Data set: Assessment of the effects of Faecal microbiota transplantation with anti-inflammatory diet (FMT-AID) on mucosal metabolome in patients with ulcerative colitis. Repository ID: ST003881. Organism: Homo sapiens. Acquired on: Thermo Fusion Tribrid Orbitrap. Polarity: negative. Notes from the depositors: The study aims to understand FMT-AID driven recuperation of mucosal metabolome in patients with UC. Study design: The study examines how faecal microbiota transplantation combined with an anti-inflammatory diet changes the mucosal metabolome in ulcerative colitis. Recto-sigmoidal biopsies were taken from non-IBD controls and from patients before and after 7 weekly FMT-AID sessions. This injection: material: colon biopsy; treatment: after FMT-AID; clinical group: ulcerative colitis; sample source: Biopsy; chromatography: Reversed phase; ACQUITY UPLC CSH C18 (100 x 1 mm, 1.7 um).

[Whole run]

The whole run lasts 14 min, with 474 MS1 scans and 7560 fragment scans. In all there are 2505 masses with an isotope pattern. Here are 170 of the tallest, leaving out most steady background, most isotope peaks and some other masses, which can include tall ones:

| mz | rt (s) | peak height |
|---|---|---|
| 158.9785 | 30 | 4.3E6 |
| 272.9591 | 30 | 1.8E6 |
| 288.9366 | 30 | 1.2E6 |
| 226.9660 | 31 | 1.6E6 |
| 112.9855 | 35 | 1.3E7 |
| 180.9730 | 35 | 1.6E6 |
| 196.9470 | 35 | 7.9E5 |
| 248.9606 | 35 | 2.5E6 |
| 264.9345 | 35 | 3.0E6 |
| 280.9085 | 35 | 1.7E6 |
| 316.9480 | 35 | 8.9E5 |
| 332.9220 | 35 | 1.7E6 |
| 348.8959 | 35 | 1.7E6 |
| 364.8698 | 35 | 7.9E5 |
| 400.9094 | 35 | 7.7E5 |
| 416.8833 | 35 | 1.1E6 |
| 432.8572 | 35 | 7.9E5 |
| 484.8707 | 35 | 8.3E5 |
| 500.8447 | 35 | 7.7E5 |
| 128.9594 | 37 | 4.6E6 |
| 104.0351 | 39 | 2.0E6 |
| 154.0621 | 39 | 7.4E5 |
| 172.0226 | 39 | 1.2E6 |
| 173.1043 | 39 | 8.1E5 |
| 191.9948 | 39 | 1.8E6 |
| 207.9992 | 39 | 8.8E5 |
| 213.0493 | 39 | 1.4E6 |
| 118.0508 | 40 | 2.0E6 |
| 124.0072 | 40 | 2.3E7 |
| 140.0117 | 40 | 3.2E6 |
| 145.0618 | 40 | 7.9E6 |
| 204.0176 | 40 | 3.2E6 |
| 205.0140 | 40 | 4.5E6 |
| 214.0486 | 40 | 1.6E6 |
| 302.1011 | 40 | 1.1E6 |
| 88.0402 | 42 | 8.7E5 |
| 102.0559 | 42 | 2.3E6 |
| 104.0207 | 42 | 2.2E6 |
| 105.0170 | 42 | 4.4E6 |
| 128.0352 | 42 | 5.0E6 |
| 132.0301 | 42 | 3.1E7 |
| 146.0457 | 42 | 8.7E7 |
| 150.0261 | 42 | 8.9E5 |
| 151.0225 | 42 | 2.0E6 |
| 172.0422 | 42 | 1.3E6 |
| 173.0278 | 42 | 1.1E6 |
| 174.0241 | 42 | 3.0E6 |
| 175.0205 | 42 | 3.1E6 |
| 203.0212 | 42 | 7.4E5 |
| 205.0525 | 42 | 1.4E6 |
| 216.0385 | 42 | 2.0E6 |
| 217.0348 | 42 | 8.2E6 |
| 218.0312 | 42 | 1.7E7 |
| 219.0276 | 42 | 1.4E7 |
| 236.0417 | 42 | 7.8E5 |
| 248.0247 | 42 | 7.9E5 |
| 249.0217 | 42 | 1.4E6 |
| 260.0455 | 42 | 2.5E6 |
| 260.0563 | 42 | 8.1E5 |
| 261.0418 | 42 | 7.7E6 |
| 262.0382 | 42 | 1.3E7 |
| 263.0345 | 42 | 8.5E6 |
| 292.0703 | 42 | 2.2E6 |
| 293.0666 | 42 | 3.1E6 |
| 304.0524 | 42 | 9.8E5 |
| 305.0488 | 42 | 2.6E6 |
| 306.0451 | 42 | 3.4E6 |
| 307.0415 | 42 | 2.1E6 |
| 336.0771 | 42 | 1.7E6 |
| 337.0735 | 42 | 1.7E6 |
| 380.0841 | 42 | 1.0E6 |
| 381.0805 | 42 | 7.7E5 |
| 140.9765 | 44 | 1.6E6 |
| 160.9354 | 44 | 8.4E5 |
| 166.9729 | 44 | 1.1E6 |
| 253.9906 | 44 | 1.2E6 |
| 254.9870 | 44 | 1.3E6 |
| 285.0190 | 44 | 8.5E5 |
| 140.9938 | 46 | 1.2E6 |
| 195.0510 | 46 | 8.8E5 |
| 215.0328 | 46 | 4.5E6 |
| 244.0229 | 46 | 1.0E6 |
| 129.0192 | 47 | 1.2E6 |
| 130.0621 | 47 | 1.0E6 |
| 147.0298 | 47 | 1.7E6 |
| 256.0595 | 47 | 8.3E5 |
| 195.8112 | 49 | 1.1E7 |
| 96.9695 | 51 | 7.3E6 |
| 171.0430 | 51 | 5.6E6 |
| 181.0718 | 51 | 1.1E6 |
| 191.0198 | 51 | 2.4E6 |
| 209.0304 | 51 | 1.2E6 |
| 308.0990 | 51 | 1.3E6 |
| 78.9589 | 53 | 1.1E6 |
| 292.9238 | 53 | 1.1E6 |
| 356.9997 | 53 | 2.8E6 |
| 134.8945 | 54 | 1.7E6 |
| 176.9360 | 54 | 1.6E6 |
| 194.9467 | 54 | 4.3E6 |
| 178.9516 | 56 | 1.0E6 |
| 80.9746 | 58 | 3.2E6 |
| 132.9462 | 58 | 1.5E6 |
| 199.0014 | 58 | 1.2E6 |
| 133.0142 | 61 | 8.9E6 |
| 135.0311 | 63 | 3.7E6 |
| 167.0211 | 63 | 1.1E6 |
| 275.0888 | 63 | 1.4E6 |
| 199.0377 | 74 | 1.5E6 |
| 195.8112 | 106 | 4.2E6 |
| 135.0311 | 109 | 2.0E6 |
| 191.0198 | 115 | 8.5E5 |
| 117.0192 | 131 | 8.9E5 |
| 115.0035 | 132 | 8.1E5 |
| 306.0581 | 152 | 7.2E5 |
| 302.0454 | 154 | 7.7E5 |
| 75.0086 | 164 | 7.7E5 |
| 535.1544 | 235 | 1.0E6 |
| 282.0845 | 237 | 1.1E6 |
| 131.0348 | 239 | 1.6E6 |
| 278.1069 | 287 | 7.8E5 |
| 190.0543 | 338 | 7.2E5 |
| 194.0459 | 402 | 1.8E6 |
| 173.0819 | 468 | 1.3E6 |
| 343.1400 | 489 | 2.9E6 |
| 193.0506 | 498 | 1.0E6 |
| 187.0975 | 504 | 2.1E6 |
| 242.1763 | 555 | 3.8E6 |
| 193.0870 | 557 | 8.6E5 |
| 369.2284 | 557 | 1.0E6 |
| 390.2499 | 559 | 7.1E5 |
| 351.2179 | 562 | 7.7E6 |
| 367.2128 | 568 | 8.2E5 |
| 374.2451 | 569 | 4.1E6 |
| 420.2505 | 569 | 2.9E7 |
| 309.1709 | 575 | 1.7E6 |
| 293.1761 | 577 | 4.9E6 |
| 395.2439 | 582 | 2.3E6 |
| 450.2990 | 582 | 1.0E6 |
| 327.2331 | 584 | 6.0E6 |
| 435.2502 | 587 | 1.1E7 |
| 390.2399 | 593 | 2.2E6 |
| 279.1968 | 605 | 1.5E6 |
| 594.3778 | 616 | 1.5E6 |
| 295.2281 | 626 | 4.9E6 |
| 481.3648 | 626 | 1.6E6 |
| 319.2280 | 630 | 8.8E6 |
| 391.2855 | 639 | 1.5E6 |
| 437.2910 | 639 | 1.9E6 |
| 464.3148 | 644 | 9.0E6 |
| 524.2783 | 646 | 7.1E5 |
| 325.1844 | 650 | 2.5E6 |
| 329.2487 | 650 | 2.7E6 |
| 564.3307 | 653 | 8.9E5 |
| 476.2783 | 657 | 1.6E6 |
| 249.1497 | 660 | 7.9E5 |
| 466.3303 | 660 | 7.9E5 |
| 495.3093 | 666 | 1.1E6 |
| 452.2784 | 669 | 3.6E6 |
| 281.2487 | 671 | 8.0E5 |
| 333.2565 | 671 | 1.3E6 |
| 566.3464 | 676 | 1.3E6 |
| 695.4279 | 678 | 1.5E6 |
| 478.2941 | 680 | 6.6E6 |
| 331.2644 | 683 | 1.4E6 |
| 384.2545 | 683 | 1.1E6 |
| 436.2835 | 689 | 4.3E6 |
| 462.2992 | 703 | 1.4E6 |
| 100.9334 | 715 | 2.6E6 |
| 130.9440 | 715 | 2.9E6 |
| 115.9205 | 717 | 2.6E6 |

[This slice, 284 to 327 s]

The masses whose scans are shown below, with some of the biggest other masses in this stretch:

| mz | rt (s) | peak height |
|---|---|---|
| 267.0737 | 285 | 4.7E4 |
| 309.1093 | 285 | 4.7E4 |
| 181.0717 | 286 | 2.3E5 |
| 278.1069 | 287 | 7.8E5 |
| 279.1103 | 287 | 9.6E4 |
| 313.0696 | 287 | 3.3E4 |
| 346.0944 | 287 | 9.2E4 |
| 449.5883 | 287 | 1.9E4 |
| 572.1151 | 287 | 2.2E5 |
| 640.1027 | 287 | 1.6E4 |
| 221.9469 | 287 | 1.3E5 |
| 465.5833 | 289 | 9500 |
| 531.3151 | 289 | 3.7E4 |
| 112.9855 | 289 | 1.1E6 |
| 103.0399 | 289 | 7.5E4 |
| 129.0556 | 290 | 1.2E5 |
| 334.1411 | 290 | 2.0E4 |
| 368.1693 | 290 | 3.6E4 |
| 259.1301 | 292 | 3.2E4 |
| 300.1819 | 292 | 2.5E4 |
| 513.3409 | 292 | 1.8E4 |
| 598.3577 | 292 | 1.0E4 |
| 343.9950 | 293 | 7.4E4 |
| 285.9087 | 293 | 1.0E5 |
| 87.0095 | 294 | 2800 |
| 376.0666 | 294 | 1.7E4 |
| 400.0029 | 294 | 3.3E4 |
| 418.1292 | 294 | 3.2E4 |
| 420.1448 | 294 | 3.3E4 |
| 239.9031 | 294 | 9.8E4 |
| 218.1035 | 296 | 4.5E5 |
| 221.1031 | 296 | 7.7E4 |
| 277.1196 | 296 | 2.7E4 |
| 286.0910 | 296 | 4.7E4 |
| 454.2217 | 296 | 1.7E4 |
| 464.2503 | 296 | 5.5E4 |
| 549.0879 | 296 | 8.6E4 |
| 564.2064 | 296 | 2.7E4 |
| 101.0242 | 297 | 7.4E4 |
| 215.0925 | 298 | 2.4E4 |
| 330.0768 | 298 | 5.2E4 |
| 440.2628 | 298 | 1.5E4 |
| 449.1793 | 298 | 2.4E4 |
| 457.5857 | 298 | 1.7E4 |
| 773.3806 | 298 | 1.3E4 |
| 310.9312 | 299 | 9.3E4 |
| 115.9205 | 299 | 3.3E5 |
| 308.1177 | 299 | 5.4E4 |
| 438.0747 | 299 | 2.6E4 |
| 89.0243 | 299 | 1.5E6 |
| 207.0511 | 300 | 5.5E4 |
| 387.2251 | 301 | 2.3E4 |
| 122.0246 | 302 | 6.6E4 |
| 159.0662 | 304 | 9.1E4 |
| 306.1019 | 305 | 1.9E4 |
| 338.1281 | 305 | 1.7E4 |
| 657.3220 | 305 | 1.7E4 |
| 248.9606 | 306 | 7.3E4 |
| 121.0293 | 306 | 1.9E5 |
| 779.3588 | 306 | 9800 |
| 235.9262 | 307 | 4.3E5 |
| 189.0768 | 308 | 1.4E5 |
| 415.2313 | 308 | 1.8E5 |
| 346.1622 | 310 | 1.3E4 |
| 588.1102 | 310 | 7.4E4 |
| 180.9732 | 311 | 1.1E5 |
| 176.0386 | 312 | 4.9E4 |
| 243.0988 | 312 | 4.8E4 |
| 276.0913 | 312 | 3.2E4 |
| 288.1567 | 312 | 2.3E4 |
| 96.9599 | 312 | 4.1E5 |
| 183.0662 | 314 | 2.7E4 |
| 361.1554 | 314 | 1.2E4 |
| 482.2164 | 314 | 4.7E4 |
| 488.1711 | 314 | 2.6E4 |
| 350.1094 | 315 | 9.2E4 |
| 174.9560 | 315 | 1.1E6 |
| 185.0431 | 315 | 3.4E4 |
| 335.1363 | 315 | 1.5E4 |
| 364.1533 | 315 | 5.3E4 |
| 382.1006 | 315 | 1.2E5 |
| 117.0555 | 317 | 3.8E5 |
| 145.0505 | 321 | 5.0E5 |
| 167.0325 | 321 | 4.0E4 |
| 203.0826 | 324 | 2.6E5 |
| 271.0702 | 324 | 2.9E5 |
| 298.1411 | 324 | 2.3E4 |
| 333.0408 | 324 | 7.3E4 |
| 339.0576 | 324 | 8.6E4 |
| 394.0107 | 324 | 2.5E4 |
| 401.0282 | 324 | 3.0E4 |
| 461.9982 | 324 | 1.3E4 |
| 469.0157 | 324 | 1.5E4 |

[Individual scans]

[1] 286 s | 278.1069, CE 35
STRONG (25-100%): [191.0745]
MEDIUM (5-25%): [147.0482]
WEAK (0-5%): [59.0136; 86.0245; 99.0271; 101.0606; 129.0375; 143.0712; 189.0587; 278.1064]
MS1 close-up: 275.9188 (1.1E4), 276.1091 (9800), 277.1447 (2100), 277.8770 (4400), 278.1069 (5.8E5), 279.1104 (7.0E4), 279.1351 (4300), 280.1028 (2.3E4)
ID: The ion is C11H20NO5S-. Class: Carboxylic acids and derivatives.
Assigned peaks:
- m/z 278.1064 precursor
- m/z 191.0745 C8H15O3S- (loss of C3H5NO2)
- m/z 147.0482 C6H11O2S-

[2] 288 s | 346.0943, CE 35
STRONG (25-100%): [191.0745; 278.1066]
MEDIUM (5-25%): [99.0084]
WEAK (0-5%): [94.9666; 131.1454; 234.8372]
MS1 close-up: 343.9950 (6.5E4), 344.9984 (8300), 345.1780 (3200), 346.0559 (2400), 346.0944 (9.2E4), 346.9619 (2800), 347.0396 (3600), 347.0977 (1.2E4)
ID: Likely formula C11H21NO5S ([M-H+HCOONa]-, ion C12H21NNaO7S-). Class: Carboxylic acids and derivatives. This ion alone may not settle the call.
Assigned peaks:
- m/z 278.1066 C11H20NO5S- (loss of CHNaO2)
- m/z 191.0745 C8H15O3S-
- m/z 99.0084 C4H3O3-

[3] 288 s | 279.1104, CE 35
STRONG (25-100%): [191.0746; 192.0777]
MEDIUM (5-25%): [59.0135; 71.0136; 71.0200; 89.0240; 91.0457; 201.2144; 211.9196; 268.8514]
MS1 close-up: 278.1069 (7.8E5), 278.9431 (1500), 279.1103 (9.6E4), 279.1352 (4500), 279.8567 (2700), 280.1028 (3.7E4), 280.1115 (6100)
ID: The ion is C11H20NO5S-. The selected precursor is its M+1 isotope peak.

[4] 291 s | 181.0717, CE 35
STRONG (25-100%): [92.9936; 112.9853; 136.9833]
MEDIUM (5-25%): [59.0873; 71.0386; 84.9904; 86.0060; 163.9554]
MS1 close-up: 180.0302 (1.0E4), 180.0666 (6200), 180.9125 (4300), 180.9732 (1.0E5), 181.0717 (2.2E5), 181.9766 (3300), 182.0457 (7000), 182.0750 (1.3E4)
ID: Best ion formula, uncertain: C6H13O6-. Much of the strong signal is not assigned to this ion.

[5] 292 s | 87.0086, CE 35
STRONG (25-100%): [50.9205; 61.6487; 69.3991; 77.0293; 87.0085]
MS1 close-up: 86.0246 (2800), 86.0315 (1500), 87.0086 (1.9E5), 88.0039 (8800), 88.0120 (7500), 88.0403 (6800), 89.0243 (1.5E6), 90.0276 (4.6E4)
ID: Best ion formula, uncertain: C3H3O3-. This scan alone may not settle the call. Much of the strong signal is not assigned to this ion.

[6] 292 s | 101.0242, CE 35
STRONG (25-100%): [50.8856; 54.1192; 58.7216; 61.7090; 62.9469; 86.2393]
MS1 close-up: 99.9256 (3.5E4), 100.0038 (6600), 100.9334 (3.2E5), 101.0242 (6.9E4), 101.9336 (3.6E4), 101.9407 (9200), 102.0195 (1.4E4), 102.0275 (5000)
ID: Best ion formula, uncertain: C4H5O3-. This scan alone may not settle the call. Much of the strong signal is not assigned to this ion. The spectrum may be mixed.

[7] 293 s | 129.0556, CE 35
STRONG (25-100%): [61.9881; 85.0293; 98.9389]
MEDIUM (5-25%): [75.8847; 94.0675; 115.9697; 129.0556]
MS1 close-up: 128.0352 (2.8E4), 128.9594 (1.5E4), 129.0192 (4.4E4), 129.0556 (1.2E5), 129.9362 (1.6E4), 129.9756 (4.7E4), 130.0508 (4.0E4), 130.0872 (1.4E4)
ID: Best ion formula, uncertain: C6H9O3-. Much of the strong signal is not assigned to this ion.

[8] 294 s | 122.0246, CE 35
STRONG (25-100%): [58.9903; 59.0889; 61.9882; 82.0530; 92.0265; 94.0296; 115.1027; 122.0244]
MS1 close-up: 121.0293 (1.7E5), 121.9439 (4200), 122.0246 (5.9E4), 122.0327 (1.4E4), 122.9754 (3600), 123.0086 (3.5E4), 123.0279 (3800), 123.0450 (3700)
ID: Best ion formula, uncertain: C6H4NO2-.

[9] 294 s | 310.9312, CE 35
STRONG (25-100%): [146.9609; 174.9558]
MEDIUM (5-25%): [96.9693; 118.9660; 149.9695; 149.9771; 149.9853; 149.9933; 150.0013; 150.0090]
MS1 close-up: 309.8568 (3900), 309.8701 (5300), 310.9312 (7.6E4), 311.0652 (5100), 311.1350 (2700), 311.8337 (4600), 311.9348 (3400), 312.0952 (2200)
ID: Likely inorganic or metal-containing ion.

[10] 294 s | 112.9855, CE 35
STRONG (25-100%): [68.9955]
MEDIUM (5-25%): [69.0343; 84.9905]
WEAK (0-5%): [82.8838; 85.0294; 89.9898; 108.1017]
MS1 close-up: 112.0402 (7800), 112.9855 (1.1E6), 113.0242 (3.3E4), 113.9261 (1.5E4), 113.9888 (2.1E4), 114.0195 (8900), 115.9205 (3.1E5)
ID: Likely Trifluoroacetic acid, O=C(O)C(F)(F)F (C2HF3O2, [M-H]-). Class: Carboxylic acids and derivatives.
Assigned peaks:
- m/z 84.9905 CF3O- (loss of CO)
- m/z 68.9955 CF3- (loss of CO2)
Possible structures for C2HF3O2 [M-H]- (probability):
- Trifluoroacetic acid, O=C(O)C(F)(F)F (81%)
- other (19%)

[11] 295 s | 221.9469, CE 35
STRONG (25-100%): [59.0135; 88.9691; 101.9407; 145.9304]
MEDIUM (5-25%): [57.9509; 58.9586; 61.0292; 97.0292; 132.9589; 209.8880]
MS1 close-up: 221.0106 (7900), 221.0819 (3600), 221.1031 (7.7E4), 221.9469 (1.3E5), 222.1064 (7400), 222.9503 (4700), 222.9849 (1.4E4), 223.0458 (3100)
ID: Likely inorganic or metal-containing ion.

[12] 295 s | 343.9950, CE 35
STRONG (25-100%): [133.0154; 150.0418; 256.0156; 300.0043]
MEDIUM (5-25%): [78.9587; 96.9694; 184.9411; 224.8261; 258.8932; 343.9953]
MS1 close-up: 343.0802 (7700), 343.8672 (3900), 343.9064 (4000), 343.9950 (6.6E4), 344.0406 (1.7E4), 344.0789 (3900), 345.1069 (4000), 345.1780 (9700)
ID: Likely inorganic or metal-containing ion. This scan alone may not settle the call.

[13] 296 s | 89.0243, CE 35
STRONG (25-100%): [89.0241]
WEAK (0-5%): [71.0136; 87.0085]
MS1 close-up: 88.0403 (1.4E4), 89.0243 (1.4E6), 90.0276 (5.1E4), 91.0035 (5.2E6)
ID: Likely formula C3H6O3 ([M-H]-, ion C3H5O3-).
Assigned peaks:
- m/z 89.0241 precursor
- m/z 71.0136 C3H3O2- (loss of H2O)
Possible structures for C3H6O3 [M-H]- (probability):
- Lactic acid, CC(O)C(=O)O (49%)
- Dihydroxyacetone, O=C(CO)CO (8%)
- other (43%)

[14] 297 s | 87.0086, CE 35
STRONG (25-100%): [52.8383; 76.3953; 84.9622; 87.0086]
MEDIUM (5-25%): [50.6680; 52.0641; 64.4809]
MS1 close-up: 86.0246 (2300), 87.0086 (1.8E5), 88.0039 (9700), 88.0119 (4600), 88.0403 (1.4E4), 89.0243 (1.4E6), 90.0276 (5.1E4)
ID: Best ion formula, uncertain: C3H3O3-. This scan alone may not settle the call. Much of the strong signal is not assigned to this ion.

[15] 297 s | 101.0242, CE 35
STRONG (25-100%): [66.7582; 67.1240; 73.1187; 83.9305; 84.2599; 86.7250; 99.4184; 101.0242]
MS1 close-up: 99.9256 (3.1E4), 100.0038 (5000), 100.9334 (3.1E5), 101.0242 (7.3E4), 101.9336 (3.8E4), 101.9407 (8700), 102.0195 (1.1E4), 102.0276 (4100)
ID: Best ion formula, uncertain: C4H5O3-. This scan alone may not settle the call. Much of the strong signal is not assigned to this ion. The spectrum may be mixed.

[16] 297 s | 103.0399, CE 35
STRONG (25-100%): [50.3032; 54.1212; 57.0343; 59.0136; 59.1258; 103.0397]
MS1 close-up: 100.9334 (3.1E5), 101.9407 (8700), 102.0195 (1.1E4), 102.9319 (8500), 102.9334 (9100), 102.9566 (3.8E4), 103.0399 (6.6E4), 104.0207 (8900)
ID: The ion is C4H7O3-.
Assigned peaks:
- m/z 103.0397 precursor
- m/z 59.0136 C2H3O2- (loss of C2H4O)
- m/z 57.0343 C3H5O- (loss of CH2O2)

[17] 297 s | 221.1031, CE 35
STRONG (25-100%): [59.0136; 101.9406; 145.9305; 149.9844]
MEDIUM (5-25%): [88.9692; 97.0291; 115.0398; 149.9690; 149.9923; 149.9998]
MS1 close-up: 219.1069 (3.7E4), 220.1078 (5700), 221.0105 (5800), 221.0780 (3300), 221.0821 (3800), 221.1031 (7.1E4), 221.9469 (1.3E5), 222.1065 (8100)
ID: Likely formula C9H18O6 ([M-H]-, ion C9H17O6-). Much of the strong signal is not assigned to this ion.

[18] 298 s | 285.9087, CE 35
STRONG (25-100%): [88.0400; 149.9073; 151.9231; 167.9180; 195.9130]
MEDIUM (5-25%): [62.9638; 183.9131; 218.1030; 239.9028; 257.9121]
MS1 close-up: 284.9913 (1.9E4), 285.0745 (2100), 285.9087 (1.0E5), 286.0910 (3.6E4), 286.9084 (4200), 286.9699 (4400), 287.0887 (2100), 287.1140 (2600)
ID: Likely inorganic or metal-containing ion.

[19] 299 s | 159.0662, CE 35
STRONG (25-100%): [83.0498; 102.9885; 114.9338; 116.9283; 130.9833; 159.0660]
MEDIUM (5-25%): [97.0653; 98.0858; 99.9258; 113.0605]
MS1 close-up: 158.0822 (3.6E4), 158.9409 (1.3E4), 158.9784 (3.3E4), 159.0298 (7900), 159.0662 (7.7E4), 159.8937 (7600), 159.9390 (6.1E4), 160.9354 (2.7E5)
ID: The ion is C7H11O4-. This scan alone may not settle the call. Much of the strong signal is not assigned to this ion.

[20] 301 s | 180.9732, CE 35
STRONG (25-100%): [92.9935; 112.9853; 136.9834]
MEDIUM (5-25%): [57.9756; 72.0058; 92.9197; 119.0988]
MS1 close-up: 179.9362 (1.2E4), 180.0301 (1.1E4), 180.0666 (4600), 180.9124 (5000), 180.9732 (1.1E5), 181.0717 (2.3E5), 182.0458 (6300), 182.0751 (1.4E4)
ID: Likely inorganic or metal-containing ion. The spectrum may be mixed.

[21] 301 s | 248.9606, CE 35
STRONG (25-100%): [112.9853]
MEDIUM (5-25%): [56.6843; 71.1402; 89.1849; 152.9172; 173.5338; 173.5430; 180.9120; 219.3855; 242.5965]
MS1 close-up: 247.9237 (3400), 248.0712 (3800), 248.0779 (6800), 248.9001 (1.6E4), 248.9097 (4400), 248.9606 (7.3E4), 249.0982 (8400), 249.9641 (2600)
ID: Likely inorganic or metal-containing ion. This scan alone may not settle the call.

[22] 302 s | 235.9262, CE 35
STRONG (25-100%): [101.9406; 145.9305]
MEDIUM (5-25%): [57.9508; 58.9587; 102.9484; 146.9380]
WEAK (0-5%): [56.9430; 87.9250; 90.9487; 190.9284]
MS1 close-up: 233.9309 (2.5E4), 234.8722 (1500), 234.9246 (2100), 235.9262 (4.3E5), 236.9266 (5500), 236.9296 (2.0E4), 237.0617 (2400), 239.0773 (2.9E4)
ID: Likely inorganic or metal-containing ion.

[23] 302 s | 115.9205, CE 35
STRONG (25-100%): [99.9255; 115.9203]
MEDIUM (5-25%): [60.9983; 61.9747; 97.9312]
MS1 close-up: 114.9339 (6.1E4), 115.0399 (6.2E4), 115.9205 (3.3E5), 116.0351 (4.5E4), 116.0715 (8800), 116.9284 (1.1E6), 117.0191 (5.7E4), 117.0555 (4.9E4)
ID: Likely inorganic or metal-containing ion.

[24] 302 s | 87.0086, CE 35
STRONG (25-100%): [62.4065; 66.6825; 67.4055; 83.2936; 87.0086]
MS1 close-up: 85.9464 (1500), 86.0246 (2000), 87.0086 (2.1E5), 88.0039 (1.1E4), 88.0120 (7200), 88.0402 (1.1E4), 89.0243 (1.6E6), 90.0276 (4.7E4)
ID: Best ion formula, uncertain: C3H3O3-. This scan alone may not settle the call. Much of the strong signal is not assigned to this ion.

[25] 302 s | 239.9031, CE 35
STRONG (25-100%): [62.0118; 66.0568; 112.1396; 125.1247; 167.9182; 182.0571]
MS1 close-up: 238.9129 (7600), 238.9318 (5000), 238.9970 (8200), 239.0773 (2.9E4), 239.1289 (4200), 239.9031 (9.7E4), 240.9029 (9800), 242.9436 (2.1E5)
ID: Likely iron adduct ion: FeC3H4O7S-. This scan alone may not settle the call.

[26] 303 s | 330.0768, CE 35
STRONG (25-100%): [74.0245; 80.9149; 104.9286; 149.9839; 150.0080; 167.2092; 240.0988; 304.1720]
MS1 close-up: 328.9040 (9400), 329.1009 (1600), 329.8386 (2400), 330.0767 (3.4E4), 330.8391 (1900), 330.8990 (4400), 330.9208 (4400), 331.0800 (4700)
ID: Best ion formula, uncertain: C12H16N3O6S-. This scan alone may not settle the call.
Assigned peaks:
- m/z 240.0988 C10H14N3O4- (loss of C2H2O2S)
- m/z 74.0245 C2H4NO2-
Possible structures for C12H17N3O6S [M-H]- (probability):
- O=C(O)CNC(=O)C1CSCN2CN1C(=O)CCC2C(=O)O (15%)
- other (85%)

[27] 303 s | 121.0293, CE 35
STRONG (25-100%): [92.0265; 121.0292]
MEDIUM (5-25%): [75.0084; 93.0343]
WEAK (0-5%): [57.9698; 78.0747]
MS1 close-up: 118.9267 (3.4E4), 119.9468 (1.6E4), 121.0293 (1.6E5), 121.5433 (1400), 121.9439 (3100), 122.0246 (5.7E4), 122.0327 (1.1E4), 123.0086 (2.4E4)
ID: [M-H]- of C7H6O2; a weak lead is 4-hydroxybenzaldehyde, O=Cc1ccc(O)cc1 or something close to it. Class: Organooxygen compounds.
Assigned peaks:
- m/z 121.0292 precursor
- m/z 93.0343 C6H5O- (loss of CO)
- m/z 92.0265 C6H4O-•
Possible structures for C7H6O2 [M-H]- (probability):
- 4-hydroxybenzaldehyde, O=Cc1ccc(O)cc1 (49%)
- 3-Hydroxybenzaldehyde, O=Cc1cccc(O)c1 (18%)
- 3-(hydroxymethylidene)cyclopenta-1,4-diene-1-carbaldehyde, O=CC1=CC(=CO)C=C1 (4%)
- other (29%)

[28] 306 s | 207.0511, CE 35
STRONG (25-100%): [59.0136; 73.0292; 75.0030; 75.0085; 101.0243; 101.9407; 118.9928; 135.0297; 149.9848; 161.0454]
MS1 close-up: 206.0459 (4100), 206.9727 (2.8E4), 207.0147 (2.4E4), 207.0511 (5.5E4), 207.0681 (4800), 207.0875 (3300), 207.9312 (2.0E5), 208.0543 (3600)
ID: The ion is C7H11O7-. Much of the strong signal is not assigned to this ion. The spectrum may be mixed.

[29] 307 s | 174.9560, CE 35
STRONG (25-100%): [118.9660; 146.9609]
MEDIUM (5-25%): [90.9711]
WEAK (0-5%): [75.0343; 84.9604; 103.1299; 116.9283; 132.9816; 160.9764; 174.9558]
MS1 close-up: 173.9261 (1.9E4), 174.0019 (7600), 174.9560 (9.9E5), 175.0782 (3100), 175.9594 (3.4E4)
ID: Likely calcium adduct ion: CaC3H3O6-.

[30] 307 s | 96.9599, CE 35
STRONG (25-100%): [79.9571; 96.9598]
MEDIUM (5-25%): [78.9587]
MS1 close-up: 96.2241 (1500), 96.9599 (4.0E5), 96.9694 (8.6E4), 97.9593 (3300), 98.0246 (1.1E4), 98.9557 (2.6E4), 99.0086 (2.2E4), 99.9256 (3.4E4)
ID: Likely inorganic or metal-containing ion. This scan alone may not settle the call.

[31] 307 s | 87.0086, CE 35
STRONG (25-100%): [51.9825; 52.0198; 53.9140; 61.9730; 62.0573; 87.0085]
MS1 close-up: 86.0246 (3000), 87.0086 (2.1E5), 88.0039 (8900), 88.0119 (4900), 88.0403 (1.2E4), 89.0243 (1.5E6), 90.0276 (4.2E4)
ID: The ion is C3H3O3-. Possibly formed in the source. Much of the strong signal is not assigned to this ion.

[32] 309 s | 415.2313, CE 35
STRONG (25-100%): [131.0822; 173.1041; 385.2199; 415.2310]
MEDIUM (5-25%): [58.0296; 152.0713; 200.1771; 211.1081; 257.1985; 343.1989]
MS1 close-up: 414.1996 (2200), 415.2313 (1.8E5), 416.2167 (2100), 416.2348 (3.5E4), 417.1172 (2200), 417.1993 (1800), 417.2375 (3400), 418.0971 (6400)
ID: Likely formula C17H32N6O6 ([M-H]-, ion C17H31N6O6-). Class: Polypeptides.
Assigned peaks:
- m/z 415.2310 precursor
- m/z 385.2199 C16H29N6O5- (loss of CH2O)
- m/z 343.1989 C15H27N4O5- (loss of C2H4N2O)
- m/z 257.1985 C12H25N4O2-
- m/z 211.1081 C10H15N2O3-
- m/z 200.1771 C10H22N3O-
- m/z 173.1041 C6H13N4O2-
- m/z 152.0713 C8H10NO2-
- m/z 131.0822 C5H11N2O2-
- m/z 58.0296 C2H4NO-

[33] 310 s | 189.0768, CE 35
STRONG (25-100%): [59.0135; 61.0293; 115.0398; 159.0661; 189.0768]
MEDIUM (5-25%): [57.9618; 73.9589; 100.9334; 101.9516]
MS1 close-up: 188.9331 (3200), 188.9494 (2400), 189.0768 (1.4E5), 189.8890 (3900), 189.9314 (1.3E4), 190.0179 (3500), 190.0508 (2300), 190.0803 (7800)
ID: The ion is C8H13O5-.
Assigned peaks:
- m/z 189.0768 precursor
- m/z 159.0661 C7H11O4- (loss of CH2O)
- m/z 115.0398 C5H7O3- (loss of C3H6O2)
- m/z 61.0293 C2H5O2-
- m/z 59.0135 C2H3O2-

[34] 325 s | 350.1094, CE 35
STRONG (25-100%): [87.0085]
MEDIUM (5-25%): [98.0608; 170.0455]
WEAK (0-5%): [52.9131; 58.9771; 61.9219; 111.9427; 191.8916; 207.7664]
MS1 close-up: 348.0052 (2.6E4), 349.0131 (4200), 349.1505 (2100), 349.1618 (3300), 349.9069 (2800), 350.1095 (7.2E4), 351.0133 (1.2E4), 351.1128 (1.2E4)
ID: Likely formula C13H21NO10 ([M-H]-, ion C13H20NO10-). Class: Organooxygen compounds.
Assigned peaks:
- m/z 170.0455 C7H8NO4-
- m/z 98.0608 C5H8NO-
- m/z 87.0085 C3H3O3-
Possible structures for C13H21NO10 [M-H]- (probability):
- N-Acetyl-9-O-acetylneuraminic acid, CC(=O)NC1C(O)CC(O)(C(=O)O)OC1C(O)C(O)COC(C)=O (47%)
- 7-O-Acetyl-N-acetylneuraminic acid, CC(=O)NC1C(O)CC(O)(C(=O)O)OC1C(OC(C)=O)C(O)CO (10%)
- CC(=O)NC(C(O)CC(=O)C(=O)O)C(O)C(O)C(O)COC(C)=O (5%)
- CC(=O)NC1C(O)CC(O)(C(=O)O)OC1C(O)C(CO)OC(C)=O (4%)
- CC(=O)NC1C(OC(C)=O)CC(O)(C(=O)O)OC1C(O)C(O)CO (3%)
- other (31%)

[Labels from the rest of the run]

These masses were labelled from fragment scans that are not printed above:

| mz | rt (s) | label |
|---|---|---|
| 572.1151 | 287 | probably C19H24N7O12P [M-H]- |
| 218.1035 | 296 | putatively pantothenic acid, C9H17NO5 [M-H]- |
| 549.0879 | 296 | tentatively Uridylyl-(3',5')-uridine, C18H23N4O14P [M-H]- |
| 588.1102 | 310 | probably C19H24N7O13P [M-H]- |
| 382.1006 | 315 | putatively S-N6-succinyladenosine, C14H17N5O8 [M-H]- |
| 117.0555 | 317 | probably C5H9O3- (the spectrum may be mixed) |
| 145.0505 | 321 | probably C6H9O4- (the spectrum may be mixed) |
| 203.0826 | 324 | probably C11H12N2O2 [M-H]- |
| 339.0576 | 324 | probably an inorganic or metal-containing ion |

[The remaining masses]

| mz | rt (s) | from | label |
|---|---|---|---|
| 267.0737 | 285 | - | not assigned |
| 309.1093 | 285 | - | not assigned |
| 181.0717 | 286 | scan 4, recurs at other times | tentatively C6H13O6- (the spectrum may be mixed) (perhaps background, or a peak's tail) |
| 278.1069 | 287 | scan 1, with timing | probably [M-H]- of the molecule that gives 346.0944 (C11H21NO5S) |
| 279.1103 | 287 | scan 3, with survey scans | probably an isotope peak of 278.1069 |
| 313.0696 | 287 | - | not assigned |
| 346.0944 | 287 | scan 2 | probably C11H21NO5S [M-H+HCOONa]- |
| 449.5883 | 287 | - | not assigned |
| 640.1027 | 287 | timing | probably [M-H+HCOONa]- of the molecule that gives 572.1151 (C19H24N7O12P) |
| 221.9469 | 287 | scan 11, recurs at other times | probably an inorganic or metal-containing ion (perhaps background, or a peak's tail) |
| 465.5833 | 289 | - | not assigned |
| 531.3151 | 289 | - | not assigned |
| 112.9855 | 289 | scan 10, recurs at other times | likely Trifluoroacetic acid, C2HF3O2 [M-H]-, usually a lab contaminant (perhaps background, or a peak's tail) |
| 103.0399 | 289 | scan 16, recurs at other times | C4H7O3- (perhaps background, or a peak's tail) |
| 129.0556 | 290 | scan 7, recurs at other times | tentatively C6H9O3- (the spectrum may be mixed) (perhaps background, or a peak's tail) |
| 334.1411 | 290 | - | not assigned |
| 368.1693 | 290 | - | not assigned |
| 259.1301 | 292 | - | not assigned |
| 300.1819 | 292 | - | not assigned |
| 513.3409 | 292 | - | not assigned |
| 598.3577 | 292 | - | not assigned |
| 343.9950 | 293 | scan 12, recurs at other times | probably an inorganic or metal-containing ion (perhaps background, or a peak's tail) |
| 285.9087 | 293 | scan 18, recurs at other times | probably an inorganic or metal-containing ion (perhaps background, or a peak's tail) |
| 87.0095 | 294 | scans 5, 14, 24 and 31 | tentatively C3H3O3- (the spectrum may be mixed) |
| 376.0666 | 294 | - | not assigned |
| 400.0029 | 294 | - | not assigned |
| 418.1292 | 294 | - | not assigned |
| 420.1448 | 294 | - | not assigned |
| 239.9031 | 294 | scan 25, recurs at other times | probably an iron adduct ion (perhaps background, or a peak's tail) |
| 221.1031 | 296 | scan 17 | probably C9H18O6 [M-H]- (the spectrum may be mixed) |
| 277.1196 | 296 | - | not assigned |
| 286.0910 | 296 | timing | probably [M-H+HCOONa]- of the molecule that gives 218.1035 (putatively pantothenic acid) |
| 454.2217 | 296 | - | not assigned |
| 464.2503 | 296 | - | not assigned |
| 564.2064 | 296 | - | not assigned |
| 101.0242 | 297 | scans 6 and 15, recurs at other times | tentatively C4H5O3- (the spectrum may be mixed) (perhaps background, or a peak's tail) |
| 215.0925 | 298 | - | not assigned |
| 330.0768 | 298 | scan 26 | tentatively C12H16N3O6S- |
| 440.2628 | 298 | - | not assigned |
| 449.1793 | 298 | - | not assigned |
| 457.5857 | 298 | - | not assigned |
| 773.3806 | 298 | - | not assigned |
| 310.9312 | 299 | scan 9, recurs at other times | probably an inorganic or metal-containing ion (perhaps background, or a peak's tail) |
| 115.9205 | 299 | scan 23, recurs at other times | probably an inorganic or metal-containing ion (perhaps background, or a peak's tail) |
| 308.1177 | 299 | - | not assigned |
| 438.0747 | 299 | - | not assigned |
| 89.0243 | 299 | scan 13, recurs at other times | probably C3H6O3 [M-H]- (perhaps background, or a peak's tail) |
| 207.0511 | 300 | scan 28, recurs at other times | probably C7H11O7- (the spectrum may be mixed) (perhaps background, or a peak's tail) |
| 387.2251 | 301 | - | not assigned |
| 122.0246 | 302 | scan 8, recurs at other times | tentatively C6H4NO2- (perhaps background, or a peak's tail) |
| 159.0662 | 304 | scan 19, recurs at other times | probably C7H11O4- (the spectrum may be mixed) (perhaps background, or a peak's tail) |
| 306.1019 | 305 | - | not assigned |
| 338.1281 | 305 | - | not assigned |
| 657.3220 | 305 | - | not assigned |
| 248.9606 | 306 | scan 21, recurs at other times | probably an inorganic or metal-containing ion (perhaps background, or a peak's tail) |
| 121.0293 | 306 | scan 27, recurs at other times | tentatively 4-hydroxybenzaldehyde or an isomer, C7H6O2 [M-H]- (perhaps background, or a peak's tail) |
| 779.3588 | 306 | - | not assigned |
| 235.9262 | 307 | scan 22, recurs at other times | probably an inorganic or metal-containing ion (perhaps background, or a peak's tail) |
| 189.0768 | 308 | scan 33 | C8H13O5- |
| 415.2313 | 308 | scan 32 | probably C17H32N6O6 [M-H]- |
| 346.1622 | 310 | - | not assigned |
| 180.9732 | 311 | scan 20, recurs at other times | probably an inorganic or metal-containing ion (perhaps background, or a peak's tail) |
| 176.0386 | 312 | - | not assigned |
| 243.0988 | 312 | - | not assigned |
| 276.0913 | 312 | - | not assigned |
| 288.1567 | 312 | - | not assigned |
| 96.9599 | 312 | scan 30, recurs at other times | probably an inorganic or metal-containing ion (perhaps background, or a peak's tail) |
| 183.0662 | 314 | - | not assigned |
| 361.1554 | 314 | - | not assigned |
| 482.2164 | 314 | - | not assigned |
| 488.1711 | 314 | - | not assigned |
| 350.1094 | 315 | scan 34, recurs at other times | probably C13H21NO10 [M-H]- (perhaps background, or a peak's tail) |
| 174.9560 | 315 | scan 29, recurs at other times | probably a calcium adduct ion (perhaps background, or a peak's tail) |
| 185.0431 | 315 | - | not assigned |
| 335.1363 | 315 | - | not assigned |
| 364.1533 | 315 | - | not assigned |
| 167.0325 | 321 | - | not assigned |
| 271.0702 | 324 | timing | probably [M-H+HCOONa]- of the molecule that gives 203.0826 (C11H12N2O2) |
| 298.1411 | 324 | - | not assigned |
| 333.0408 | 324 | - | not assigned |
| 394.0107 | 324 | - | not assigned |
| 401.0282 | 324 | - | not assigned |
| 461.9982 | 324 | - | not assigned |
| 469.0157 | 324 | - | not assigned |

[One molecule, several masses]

- At 287 s, 2 masses probably come from one molecule, C11H21NO5S: 346.0944 [M-H+HCOONa]- and 278.1069 [M-H]-.
- At 287 s, 2 masses probably come from one molecule, C19H24N7O12P: 572.1151 [M-H]- and 640.1027 [M-H+HCOONa]-.
- At 296 s, 2 masses probably come from one molecule, putatively pantothenic acid (C9H17NO5): 218.1035 [M-H]- and 286.0910 [M-H+HCOONa]-.
- At 324 s, 2 masses probably come from one molecule, C11H12N2O2: 203.0826 [M-H]- and 271.0702 [M-H+HCOONa]-.